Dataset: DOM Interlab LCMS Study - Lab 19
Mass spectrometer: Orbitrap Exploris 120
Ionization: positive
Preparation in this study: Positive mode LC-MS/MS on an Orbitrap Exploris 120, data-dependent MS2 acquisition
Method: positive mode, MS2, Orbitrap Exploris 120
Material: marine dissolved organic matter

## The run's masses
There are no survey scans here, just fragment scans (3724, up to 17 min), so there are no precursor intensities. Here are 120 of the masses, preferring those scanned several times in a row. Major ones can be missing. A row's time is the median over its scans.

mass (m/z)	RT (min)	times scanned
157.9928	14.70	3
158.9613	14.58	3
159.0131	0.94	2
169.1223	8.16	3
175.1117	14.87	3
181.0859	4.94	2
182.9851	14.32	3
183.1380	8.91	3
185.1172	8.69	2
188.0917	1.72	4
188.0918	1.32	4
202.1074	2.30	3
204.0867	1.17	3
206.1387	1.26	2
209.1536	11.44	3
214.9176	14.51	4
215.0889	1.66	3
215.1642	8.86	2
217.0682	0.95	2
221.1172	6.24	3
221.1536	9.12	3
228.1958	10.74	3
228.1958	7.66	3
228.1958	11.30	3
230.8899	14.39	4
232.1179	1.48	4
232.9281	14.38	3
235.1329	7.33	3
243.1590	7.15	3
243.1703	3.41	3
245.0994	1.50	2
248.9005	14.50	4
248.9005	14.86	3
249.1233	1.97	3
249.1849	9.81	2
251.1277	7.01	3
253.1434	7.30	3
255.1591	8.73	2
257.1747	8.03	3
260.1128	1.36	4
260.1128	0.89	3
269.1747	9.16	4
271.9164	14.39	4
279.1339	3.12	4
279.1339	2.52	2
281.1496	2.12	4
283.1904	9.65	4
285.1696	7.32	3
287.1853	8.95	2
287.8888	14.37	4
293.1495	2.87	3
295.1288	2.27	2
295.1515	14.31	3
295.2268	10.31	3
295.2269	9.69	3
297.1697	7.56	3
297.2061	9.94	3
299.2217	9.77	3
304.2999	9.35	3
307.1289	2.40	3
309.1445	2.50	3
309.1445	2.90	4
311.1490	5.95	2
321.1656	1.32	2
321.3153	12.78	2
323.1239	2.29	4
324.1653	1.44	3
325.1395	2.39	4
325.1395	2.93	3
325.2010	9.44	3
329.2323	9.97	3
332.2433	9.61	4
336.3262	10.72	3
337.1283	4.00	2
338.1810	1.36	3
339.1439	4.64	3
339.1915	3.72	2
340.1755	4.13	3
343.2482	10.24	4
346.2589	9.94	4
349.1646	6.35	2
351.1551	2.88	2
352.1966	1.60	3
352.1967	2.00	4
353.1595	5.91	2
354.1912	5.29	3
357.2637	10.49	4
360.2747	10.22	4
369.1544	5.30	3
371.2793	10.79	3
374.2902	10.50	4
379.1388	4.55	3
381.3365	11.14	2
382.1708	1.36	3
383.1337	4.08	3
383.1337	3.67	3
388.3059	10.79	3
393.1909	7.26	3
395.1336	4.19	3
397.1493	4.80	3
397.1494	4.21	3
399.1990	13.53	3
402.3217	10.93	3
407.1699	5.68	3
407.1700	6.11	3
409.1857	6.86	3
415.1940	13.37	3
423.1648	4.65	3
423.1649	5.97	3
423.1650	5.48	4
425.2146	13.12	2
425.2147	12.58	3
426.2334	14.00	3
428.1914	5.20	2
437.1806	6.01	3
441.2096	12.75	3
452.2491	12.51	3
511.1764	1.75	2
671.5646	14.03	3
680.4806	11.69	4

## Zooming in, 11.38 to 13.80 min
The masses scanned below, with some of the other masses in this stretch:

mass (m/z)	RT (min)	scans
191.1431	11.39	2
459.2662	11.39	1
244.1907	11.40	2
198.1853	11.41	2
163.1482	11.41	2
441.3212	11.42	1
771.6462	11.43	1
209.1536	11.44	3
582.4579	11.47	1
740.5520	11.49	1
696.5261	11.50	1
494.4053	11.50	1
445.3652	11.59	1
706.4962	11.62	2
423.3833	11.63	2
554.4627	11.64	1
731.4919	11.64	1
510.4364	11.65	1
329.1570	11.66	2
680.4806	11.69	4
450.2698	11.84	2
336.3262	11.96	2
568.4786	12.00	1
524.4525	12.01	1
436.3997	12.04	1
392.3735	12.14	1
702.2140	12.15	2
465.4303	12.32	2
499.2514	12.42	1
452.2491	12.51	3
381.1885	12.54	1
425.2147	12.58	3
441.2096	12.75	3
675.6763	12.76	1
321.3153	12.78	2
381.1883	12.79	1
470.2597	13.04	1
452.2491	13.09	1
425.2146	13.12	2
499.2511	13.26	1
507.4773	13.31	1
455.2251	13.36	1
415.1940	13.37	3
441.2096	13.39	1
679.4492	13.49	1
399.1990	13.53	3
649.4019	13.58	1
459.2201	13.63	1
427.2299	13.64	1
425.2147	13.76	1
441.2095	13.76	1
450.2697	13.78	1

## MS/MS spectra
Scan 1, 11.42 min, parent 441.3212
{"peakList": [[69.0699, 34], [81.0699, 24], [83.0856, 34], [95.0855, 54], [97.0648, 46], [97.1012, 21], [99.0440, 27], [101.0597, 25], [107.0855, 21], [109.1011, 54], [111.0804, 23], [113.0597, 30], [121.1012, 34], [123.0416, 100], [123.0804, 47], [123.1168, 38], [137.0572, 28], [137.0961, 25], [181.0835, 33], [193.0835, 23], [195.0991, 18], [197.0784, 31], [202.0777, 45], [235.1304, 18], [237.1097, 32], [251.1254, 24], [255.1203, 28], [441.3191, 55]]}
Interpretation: Ion formula probably C25H45O6+. (p = 0.51).
Peak formulas, by exact mass:
m/z 69.0699 C5H9+
m/z 81.0699 C6H9+
m/z 83.0856 C6H11+
m/z 95.0855 C7H11+
m/z 97.0648 C6H9O+
m/z 97.1012 C7H13+
m/z 99.0440 C5H7O2+
m/z 101.0597 C5H9O2+
m/z 107.0855 C8H11+
m/z 109.1011 C8H13+
m/z 111.0804 C7H11O+
m/z 113.0597 C6H9O2+
m/z 123.1168 C9H15+
m/z 441.3191 precursor

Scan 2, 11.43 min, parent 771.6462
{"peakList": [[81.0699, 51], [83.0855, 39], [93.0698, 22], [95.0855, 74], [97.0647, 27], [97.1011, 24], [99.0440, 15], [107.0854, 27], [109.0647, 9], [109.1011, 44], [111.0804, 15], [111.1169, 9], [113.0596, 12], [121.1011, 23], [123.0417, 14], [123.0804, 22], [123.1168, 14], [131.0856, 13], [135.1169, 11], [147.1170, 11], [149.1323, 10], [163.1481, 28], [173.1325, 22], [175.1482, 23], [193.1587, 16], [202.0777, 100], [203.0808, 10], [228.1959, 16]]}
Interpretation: Small ions: 173.1325 C13H17+, 163.1481 C12H19+, 149.1323 C11H17+, 147.1170 C11H15+, 135.1169 C10H15+, 131.0856 C10H11+, 123.1168 C9H15+, 113.0596 C6H9O2+, 111.1169 C8H15+, 111.0804 C7H11O+, 109.1011 C8H13+, 109.0647 C7H9O+, 107.0854 C8H11+, 99.0440 C5H7O2+, 97.1011 C7H13+, 97.0647 C6H9O+, 95.0855 C7H11+, 93.0698 C7H9+, 83.0855 C6H11+, 81.0699 C6H9+. Formula: undetermined. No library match.

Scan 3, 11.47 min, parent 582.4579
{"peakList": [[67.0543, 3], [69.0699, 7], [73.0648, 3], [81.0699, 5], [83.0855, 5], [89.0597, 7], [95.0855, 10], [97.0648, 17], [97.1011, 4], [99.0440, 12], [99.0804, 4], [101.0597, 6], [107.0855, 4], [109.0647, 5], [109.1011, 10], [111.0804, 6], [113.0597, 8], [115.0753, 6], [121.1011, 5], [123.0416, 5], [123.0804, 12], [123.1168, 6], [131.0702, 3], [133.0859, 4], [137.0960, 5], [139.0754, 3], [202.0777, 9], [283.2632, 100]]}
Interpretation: Tentative formulas, best first: C30H64NO9+ 0.57. Top candidate: [M+NH4]+ of C30H60O9. Under C30H64NO9+: fragment formulas: 283.2632 C18H35O2+, 123.1168 C9H15+, 115.0753 C6H11O2+, 113.0597 C6H9O2+, 111.0804 C7H11O+, 109.1011 C8H13+, 109.0647 C7H9O+, 101.0597 C5H9O2+, 99.0440 C5H7O2+, 97.0648 C6H9O+, 95.0855 C7H11+, 89.0597 C4H9O2+, 83.0855 C6H11+, 81.0699 C6H9+, 69.0699 C5H9+. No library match.

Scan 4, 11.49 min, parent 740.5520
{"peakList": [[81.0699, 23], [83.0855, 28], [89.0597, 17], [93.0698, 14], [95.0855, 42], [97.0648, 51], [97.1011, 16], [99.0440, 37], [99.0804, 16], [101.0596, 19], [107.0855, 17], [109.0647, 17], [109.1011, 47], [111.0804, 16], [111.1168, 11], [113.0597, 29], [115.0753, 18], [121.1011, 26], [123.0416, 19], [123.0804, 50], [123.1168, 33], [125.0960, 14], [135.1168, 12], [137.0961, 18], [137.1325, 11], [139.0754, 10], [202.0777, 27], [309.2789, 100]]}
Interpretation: Tentative formulas, best first: C38H78NO12+ 0.80. Under C38H78NO12+: peaks explained: 309.2789 C20H37O2+, 139.0754 C8H11O2+, 137.1325 C10H17+, 135.1168 C10H15+, 125.0960 C8H13O+, 123.1168 C9H15+, 115.0753 C6H11O2+, 113.0597 C6H9O2+, 111.1168 C8H15+, 111.0804 C7H11O+, 109.1011 C8H13+, 109.0647 C7H9O+, 107.0855 C8H11+, 101.0596 C5H9O2+, 99.0804 C6H11O+, 99.0440 C5H7O2+, 97.1011 C7H13+, 97.0648 C6H9O+, 95.0855 C7H11+, 93.0698 C7H9+, 89.0597 C4H9O2+, 83.0855 C6H11+, 81.0699 C6H9+. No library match.

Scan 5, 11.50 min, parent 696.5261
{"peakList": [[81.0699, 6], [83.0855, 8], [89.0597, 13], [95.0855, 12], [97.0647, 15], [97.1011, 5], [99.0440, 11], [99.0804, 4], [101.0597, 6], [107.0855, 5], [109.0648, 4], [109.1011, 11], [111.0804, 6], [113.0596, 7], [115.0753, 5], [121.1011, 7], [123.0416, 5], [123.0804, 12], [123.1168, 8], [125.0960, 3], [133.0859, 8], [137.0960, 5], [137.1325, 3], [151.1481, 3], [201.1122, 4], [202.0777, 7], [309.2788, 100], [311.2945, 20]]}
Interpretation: [M+NH4]+ of C36H70O11; a weak lead is CCCCCCCCC=CCCCCCCCC(=O)OCCOCCOCCOCCOCCOCCOCCOCCOCCO or something close to it. (p = 0.50).
Peak formulas, by exact mass:
m/z 81.0699 C6H9+
m/z 83.0855 C6H11+
m/z 89.0597 C4H9O2+
m/z 95.0855 C7H11+
m/z 97.0647 C6H9O+
m/z 97.1011 C7H13+
m/z 99.0440 C5H7O2+
m/z 101.0597 C5H9O2+
m/z 107.0855 C8H11+
m/z 109.1011 C8H13+
m/z 111.0804 C7H11O+
m/z 113.0596 C6H9O2+
m/z 115.0753 C6H11O2+
m/z 123.1168 C9H15+
m/z 133.0859 C6H13O3+
m/z 201.1122 C10H17O4+
m/z 309.2788 C20H37O2+
m/z 311.2945 C20H39O2+
Possible structures for C36H70O11 [M+NH4]+ (probability):
CCCCCCCCC=CCCCCCCCC(=O)OCCOCCOCCOCCOCCOCCOCCOCCOCCO: 0.35
something else: 0.65

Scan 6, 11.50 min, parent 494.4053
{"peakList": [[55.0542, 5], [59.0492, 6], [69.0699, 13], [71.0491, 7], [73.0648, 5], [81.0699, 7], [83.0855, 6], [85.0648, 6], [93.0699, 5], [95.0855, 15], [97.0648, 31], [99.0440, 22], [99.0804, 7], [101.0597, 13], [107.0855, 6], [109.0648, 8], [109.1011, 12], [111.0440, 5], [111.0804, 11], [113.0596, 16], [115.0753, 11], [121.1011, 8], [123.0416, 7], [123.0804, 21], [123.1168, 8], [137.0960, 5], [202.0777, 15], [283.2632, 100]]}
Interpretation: Ion formula probably C26H56NO7+. This spectrum alone may not be enough to confirm it. (p = 0.54).
Peak formulas, by exact mass:
m/z 55.0542 C4H7+
m/z 59.0492 C3H7O+
m/z 69.0699 C5H9+
m/z 71.0491 C4H7O+
m/z 73.0648 C4H9O+
m/z 81.0699 C6H9+
m/z 83.0855 C6H11+
m/z 85.0648 C5H9O+
m/z 93.0699 C7H9+
m/z 95.0855 C7H11+
m/z 97.0648 C6H9O+
m/z 99.0440 C5H7O2+
m/z 99.0804 C6H11O+
m/z 101.0597 C5H9O2+
m/z 107.0855 C8H11+
m/z 109.0648 C7H9O+
m/z 109.1011 C8H13+
m/z 111.0440 C6H7O2+
m/z 111.0804 C7H11O+
m/z 113.0596 C6H9O2+
m/z 115.0753 C6H11O2+
m/z 123.1168 C9H15+

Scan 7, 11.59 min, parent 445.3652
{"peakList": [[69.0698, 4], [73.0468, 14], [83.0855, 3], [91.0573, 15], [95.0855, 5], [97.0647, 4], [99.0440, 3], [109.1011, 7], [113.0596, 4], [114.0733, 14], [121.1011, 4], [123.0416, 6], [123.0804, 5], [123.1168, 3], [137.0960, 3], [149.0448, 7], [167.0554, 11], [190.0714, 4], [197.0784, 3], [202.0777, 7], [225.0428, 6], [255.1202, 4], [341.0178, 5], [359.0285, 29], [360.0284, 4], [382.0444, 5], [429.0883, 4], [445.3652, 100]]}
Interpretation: Composition C27H50NaO3+; not identified further. This ion alone may not settle the call.

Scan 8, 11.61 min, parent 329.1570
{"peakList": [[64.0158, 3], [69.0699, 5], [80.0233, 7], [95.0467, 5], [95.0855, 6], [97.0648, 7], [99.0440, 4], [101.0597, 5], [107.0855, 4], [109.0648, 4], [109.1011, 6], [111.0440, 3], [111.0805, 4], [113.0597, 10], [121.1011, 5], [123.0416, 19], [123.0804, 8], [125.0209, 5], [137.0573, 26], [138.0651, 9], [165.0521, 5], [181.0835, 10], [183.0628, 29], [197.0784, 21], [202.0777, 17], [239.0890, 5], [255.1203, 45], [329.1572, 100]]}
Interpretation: Likely formula C14H26O7 ([M+Na]+, ion C14H26NaO7+). (p = 0.79).
Peak formulas, by exact mass:
m/z 69.0699 C5H9+
m/z 95.0467 C4H8NaO+
m/z 95.0855 C7H11+
m/z 97.0648 C6H9O+
m/z 99.0440 C5H7O2+
m/z 101.0597 C5H9O2+
m/z 107.0855 C8H11+
m/z 109.0648 C7H9O+
m/z 109.1011 C8H13+
m/z 111.0440 C6H7O2+
m/z 111.0805 C7H11O+
m/z 113.0597 C6H9O2+
m/z 123.0416 C5H8NaO2+
m/z 125.0209 C4H6NaO3+
m/z 137.0573 C6H10NaO2+
m/z 165.0521 C7H10NaO3+
m/z 181.0835 C8H14NaO3+
m/z 183.0628 C7H12NaO4+
m/z 197.0784 C8H14NaO4+
m/z 239.0890 C10H16NaO5+
m/z 255.1203 C11H20NaO5+
m/z 329.1572 precursor

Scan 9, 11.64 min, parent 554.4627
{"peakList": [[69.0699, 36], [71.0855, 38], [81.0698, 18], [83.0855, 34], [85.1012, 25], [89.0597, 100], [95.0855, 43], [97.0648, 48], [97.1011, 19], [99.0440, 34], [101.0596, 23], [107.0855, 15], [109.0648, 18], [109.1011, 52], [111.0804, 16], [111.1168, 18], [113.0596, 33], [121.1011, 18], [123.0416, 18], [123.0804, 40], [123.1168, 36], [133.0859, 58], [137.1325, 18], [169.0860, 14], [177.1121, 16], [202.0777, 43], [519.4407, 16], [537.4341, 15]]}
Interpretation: Ion formula probably C29H64NO8+. This spectrum alone may not be enough to confirm it. (p = 0.73).
Peak formulas, by exact mass:
m/z 69.0699 C5H9+
m/z 71.0855 C5H11+
m/z 81.0698 C6H9+
m/z 83.0855 C6H11+
m/z 85.1012 C6H13+
m/z 95.0855 C7H11+
m/z 97.0648 C6H9O+
m/z 97.1011 C7H13+
m/z 99.0440 C5H7O2+
m/z 101.0596 C5H9O2+
m/z 107.0855 C8H11+
m/z 109.0648 C7H9O+
m/z 109.1011 C8H13+
m/z 111.0804 C7H11O+
m/z 111.1168 C8H15+
m/z 113.0596 C6H9O2+
m/z 123.1168 C9H15+
m/z 137.1325 C10H17+
m/z 169.0860 C9H13O3+
Possible structures for C29H60O8 [M+NH4]+ (probability):
CCCCCCCCCCOCC(C)OCC(C)OCC(C)OCC(C)OCC(C)OCCOCCO (in silico): 0.14
something else: 0.86

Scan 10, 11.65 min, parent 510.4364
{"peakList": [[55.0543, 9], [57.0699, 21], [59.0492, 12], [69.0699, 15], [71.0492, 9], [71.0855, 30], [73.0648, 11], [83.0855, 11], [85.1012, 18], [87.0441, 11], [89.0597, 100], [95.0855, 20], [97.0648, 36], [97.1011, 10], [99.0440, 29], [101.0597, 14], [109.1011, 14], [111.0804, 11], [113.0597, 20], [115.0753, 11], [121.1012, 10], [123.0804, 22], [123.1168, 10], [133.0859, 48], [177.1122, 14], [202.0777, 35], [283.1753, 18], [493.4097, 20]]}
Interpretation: Ion formula probably C27H60NO7+. (p = 0.58).
Peak formulas, by exact mass:
m/z 55.0543 C4H7+
m/z 57.0699 C4H9+
m/z 59.0492 C3H7O+
m/z 69.0699 C5H9+
m/z 71.0492 C4H7O+
m/z 71.0855 C5H11+
m/z 73.0648 C4H9O+
m/z 83.0855 C6H11+
m/z 85.1012 C6H13+
m/z 87.0441 C4H7O2+
m/z 95.0855 C7H11+
m/z 97.0648 C6H9O+
m/z 97.1011 C7H13+
m/z 99.0440 C5H7O2+
m/z 101.0597 C5H9O2+
m/z 109.1011 C8H13+
m/z 111.0804 C7H11O+
m/z 113.0597 C6H9O2+
m/z 115.0753 C6H11O2+
m/z 123.1168 C9H15+
m/z 283.1753 C12H27O7+
m/z 493.4097 C27H57O7+
Possible structures for C27H56O7 [M+NH4]+ (probability):
CCCCCCCCCCCCCCCOCCOCCOCCOCCOCCOCCO: 0.20
something else: 0.80

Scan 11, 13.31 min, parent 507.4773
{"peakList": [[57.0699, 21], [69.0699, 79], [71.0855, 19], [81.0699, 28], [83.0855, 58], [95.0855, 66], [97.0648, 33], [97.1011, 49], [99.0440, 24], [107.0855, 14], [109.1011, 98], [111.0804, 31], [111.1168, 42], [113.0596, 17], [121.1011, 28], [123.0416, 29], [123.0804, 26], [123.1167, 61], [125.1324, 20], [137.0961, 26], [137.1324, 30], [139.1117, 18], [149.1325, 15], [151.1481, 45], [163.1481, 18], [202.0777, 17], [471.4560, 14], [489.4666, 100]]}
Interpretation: Composition C33H63O3+; not identified further. This scan alone may not settle the call. (p = 0.96).
Peak formulas, by exact mass:
m/z 57.0699 C4H9+
m/z 69.0699 C5H9+
m/z 71.0855 C5H11+
m/z 81.0699 C6H9+
m/z 83.0855 C6H11+
m/z 95.0855 C7H11+
m/z 97.0648 C6H9O+
m/z 97.1011 C7H13+
m/z 99.0440 C5H7O2+
m/z 107.0855 C8H11+
m/z 109.1011 C8H13+
m/z 111.0804 C7H11O+
m/z 111.1168 C8H15+
m/z 113.0596 C6H9O2+
m/z 123.1167 C9H15+
m/z 125.1324 C9H17+
m/z 137.1324 C10H17+
m/z 139.1117 C9H15O+
m/z 149.1325 C11H17+
m/z 151.1481 C11H19+
m/z 163.1481 C12H19+
m/z 471.4560 C33H59O+
m/z 489.4666 C33H61O2+

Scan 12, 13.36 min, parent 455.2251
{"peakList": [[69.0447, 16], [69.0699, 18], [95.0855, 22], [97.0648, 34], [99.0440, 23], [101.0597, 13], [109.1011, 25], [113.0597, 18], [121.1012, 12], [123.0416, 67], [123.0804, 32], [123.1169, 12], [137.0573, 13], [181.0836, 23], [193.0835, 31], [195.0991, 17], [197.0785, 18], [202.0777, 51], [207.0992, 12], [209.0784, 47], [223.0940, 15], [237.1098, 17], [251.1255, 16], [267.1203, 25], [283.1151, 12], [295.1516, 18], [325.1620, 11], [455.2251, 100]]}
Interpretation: Likely formula C21H36O9 ([M+Na]+, ion C21H36NaO9+). (p = 0.82).
Peak formulas, by exact mass:
m/z 69.0699 C5H9+
m/z 95.0855 C7H11+
m/z 97.0648 C6H9O+
m/z 99.0440 C5H7O2+
m/z 101.0597 C5H9O2+
m/z 109.1011 C8H13+
m/z 113.0597 C6H9O2+
m/z 123.0416 C5H8NaO2+
m/z 123.1169 C9H15+
m/z 137.0573 C6H10NaO2+
m/z 181.0836 C8H14NaO3+
m/z 193.0835 C9H14NaO3+
m/z 195.0991 C9H16NaO3+
m/z 197.0785 C8H14NaO4+
m/z 207.0992 C10H16NaO3+
m/z 209.0784 C9H14NaO4+
m/z 223.0940 C10H16NaO4+
m/z 237.1098 C11H18NaO4+
m/z 251.1255 C12H20NaO4+
m/z 267.1203 C12H20NaO5+
m/z 283.1151 C12H20NaO6+
m/z 295.1516 C14H24NaO5+
m/z 325.1620 C15H26NaO6+
m/z 455.2251 precursor

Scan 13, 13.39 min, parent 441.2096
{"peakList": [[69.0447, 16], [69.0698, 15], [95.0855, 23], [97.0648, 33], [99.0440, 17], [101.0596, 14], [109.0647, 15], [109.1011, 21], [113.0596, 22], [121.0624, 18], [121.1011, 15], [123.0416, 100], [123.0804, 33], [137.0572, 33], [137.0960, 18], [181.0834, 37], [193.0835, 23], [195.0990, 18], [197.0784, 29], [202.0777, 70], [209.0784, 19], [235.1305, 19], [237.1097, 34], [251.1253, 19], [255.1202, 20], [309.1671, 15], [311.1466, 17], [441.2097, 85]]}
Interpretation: Likely formula C20H34O9 ([M+Na]+, ion C20H34NaO9+). This ion alone may not settle the call. (p = 0.83).
Peak formulas, by exact mass:
m/z 69.0698 C5H9+
m/z 95.0855 C7H11+
m/z 97.0648 C6H9O+
m/z 99.0440 C5H7O2+
m/z 101.0596 C5H9O2+
m/z 109.0647 C7H9O+
m/z 109.1011 C8H13+
m/z 113.0596 C6H9O2+
m/z 121.0624 C6H10NaO+
m/z 123.0416 C5H8NaO2+
m/z 137.0572 C6H10NaO2+
m/z 181.0834 C8H14NaO3+
m/z 193.0835 C9H14NaO3+
m/z 195.0990 C9H16NaO3+
m/z 197.0784 C8H14NaO4+
m/z 209.0784 C9H14NaO4+
m/z 235.1305 C12H20NaO3+
m/z 237.1097 C11H18NaO4+
m/z 251.1253 C12H20NaO4+
m/z 255.1202 C11H20NaO5+
m/z 309.1671 C15H26NaO5+
m/z 311.1466 C14H24NaO6+
m/z 441.2097 precursor

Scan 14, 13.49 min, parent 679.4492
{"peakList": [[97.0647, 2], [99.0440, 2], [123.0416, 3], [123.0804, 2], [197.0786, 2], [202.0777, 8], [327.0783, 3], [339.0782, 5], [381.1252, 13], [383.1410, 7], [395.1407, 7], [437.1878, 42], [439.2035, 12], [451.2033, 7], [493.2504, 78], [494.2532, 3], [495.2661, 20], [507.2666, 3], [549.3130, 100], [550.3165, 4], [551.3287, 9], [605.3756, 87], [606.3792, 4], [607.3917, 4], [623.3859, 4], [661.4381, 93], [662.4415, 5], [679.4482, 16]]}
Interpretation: Neutral losses: H2O to 661.4381. Tentative formulas, best first: C42H64O5P+ 0.32; C32H63N4O11+ 0.26. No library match.

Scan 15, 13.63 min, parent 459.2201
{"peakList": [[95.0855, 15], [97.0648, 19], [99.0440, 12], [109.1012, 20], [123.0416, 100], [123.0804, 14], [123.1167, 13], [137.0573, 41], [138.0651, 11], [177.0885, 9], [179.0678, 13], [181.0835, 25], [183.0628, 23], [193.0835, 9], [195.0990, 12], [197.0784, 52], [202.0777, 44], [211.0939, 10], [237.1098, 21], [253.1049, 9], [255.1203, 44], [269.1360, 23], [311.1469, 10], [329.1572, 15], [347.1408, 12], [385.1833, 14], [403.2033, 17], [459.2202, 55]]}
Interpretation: Likely formula C20H36O10 ([M+Na]+, ion C20H36NaO10+). (p = 0.76).
Peak formulas, by exact mass:
m/z 95.0855 C7H11+
m/z 97.0648 C6H9O+
m/z 99.0440 C5H7O2+
m/z 109.1012 C8H13+
m/z 123.0416 C5H8NaO2+
m/z 123.1167 C9H15+
m/z 137.0573 C6H10NaO2+
m/z 177.0885 C9H14NaO2+
m/z 179.0678 C8H12NaO3+
m/z 181.0835 C8H14NaO3+
m/z 183.0628 C7H12NaO4+
m/z 193.0835 C9H14NaO3+
m/z 195.0990 C9H16NaO3+
m/z 197.0784 C8H14NaO4+
m/z 211.0939 C9H16NaO4+
m/z 237.1098 C11H18NaO4+
m/z 253.1049 C11H18NaO5+
m/z 255.1203 C11H20NaO5+
m/z 269.1360 C12H22NaO5+
m/z 311.1469 C14H24NaO6+
m/z 329.1572 C14H26NaO7+
m/z 385.1833 C17H30NaO8+
m/z 459.2202 precursor

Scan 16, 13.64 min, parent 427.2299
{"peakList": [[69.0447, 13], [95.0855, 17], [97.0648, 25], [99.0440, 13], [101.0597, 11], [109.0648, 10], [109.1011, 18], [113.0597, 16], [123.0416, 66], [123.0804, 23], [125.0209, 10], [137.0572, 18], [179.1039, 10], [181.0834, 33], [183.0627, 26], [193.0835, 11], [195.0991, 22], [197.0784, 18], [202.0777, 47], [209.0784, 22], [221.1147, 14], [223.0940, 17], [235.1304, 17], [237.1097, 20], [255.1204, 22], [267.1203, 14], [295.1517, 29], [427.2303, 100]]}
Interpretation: Likely formula C20H36O8 ([M+Na]+, ion C20H36NaO8+). (p = 0.80).
Peak formulas, by exact mass:
m/z 95.0855 C7H11+
m/z 97.0648 C6H9O+
m/z 99.0440 C5H7O2+
m/z 101.0597 C5H9O2+
m/z 109.0648 C7H9O+
m/z 109.1011 C8H13+
m/z 113.0597 C6H9O2+
m/z 123.0416 C5H8NaO2+
m/z 125.0209 C4H6NaO3+
m/z 137.0572 C6H10NaO2+
m/z 179.1039 C9H16NaO2+
m/z 181.0834 C8H14NaO3+
m/z 183.0627 C7H12NaO4+
m/z 193.0835 C9H14NaO3+
m/z 195.0991 C9H16NaO3+
m/z 197.0784 C8H14NaO4+
m/z 209.0784 C9H14NaO4+
m/z 221.1147 C11H18NaO3+
m/z 223.0940 C10H16NaO4+
m/z 235.1304 C12H20NaO3+
m/z 237.1097 C11H18NaO4+
m/z 255.1204 C11H20NaO5+
m/z 267.1203 C12H20NaO5+
m/z 295.1517 C14H24NaO5+
m/z 427.2303 precursor

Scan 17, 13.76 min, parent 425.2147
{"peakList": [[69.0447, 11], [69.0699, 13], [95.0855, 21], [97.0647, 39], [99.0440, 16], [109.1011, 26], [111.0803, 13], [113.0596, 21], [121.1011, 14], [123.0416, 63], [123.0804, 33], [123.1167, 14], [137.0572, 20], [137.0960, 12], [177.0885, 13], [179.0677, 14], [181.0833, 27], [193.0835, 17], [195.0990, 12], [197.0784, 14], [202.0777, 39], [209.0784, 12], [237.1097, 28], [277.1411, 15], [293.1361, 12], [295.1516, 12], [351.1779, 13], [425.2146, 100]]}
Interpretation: Ion formula probably C20H34NaO8+. (p = 0.62).
Peak formulas, by exact mass:
m/z 69.0699 C5H9+
m/z 95.0855 C7H11+
m/z 97.0647 C6H9O+
m/z 99.0440 C5H7O2+
m/z 109.1011 C8H13+
m/z 111.0803 C7H11O+
m/z 113.0596 C6H9O2+
m/z 123.0416 C5H8NaO2+
m/z 123.1167 C9H15+
m/z 137.0572 C6H10NaO2+
m/z 177.0885 C9H14NaO2+
m/z 179.0677 C8H12NaO3+
m/z 181.0833 C8H14NaO3+
m/z 193.0835 C9H14NaO3+
m/z 195.0990 C9H16NaO3+
m/z 197.0784 C8H14NaO4+
m/z 209.0784 C9H14NaO4+
m/z 237.1097 C11H18NaO4+
m/z 277.1411 C14H22NaO4+
m/z 293.1361 C14H22NaO5+
m/z 295.1516 C14H24NaO5+
m/z 351.1779 C17H28NaO6+
m/z 425.2146 precursor

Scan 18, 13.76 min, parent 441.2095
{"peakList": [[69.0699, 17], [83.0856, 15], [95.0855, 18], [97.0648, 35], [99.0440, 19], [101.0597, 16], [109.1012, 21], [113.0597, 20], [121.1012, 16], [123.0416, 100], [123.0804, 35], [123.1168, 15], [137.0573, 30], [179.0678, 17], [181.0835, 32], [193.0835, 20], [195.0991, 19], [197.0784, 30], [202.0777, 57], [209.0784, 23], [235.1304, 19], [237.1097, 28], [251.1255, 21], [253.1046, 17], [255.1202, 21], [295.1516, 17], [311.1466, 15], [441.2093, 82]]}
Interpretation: Likely formula C20H34O9 ([M+Na]+, ion C20H34NaO9+). (p = 0.89).
Peak formulas, by exact mass:
m/z 69.0699 C5H9+
m/z 83.0856 C6H11+
m/z 95.0855 C7H11+
m/z 97.0648 C6H9O+
m/z 99.0440 C5H7O2+
m/z 101.0597 C5H9O2+
m/z 109.1012 C8H13+
m/z 113.0597 C6H9O2+
m/z 123.0416 C5H8NaO2+
m/z 123.1168 C9H15+
m/z 137.0573 C6H10NaO2+
m/z 179.0678 C8H12NaO3+
m/z 181.0835 C8H14NaO3+
m/z 193.0835 C9H14NaO3+
m/z 195.0991 C9H16NaO3+
m/z 197.0784 C8H14NaO4+
m/z 209.0784 C9H14NaO4+
m/z 235.1304 C12H20NaO3+
m/z 237.1097 C11H18NaO4+
m/z 251.1255 C12H20NaO4+
m/z 253.1046 C11H18NaO5+
m/z 255.1202 C11H20NaO5+
m/z 295.1516 C14H24NaO5+
m/z 311.1466 C14H24NaO6+
m/z 441.2093 precursor

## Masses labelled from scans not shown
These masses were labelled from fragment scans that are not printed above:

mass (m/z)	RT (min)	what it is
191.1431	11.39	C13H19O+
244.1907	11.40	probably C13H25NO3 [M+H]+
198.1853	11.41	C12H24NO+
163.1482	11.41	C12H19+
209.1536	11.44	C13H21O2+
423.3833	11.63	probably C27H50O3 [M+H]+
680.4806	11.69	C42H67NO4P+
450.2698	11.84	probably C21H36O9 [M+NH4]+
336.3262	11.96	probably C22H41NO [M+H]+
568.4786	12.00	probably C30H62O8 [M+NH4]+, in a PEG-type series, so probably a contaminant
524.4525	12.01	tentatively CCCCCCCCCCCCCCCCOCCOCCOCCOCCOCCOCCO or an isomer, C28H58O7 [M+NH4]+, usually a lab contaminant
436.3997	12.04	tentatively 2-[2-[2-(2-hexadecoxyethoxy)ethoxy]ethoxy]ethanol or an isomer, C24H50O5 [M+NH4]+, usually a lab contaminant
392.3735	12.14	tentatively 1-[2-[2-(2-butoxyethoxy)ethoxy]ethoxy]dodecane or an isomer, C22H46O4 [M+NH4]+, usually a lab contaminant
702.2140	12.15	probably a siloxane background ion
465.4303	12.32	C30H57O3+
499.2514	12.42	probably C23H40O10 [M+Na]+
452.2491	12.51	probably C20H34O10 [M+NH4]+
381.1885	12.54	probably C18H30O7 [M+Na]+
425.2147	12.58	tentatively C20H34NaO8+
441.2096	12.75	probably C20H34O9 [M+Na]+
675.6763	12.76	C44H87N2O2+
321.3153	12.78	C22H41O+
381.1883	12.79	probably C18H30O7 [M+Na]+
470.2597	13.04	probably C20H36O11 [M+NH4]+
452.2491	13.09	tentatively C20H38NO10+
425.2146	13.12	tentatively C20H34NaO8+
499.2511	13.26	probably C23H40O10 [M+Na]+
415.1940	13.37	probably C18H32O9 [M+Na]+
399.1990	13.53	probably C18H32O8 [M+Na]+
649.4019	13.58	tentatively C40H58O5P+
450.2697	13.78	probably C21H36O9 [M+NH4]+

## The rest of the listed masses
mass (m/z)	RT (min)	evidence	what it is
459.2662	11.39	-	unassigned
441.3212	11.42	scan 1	tentatively C25H45O6+
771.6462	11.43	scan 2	unassigned
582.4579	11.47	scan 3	unassigned
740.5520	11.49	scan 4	unassigned
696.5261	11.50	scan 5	tentatively CCCCCCCCC=CCCCCCCCC(=O)OCCOCCOCCOCCOCCOCCOCCOCCOCCO or an isomer, C36H70O11 [M+NH4]+, usually a lab contaminant
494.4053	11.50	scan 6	tentatively C26H56NO7+
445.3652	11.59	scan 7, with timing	probably [M+Na]+ of the molecule that gives 423.3833 (C27H50O3)
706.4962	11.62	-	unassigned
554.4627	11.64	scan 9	tentatively C29H64NO8+
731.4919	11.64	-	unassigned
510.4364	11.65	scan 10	tentatively C27H60NO7+
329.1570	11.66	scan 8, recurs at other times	probably C14H26O7 [M+Na]+ (perhaps background, or a peak's tail)
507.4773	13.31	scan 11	probably C33H63O3+
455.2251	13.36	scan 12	probably C21H36O9 [M+Na]+
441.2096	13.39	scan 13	probably C20H34O9 [M+Na]+
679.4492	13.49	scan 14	unassigned
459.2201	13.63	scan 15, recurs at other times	probably C20H36O10 [M+Na]+ (perhaps background, or a peak's tail)
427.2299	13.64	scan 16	probably C20H36O8 [M+Na]+
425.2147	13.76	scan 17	tentatively C20H34NaO8+
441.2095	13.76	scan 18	probably C20H34O9 [M+Na]+

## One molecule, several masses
- At 11.63 min, 2 masses probably come from one molecule, C27H50O3: 423.3833 [M+H]+ and 445.3652 [M+Na]+.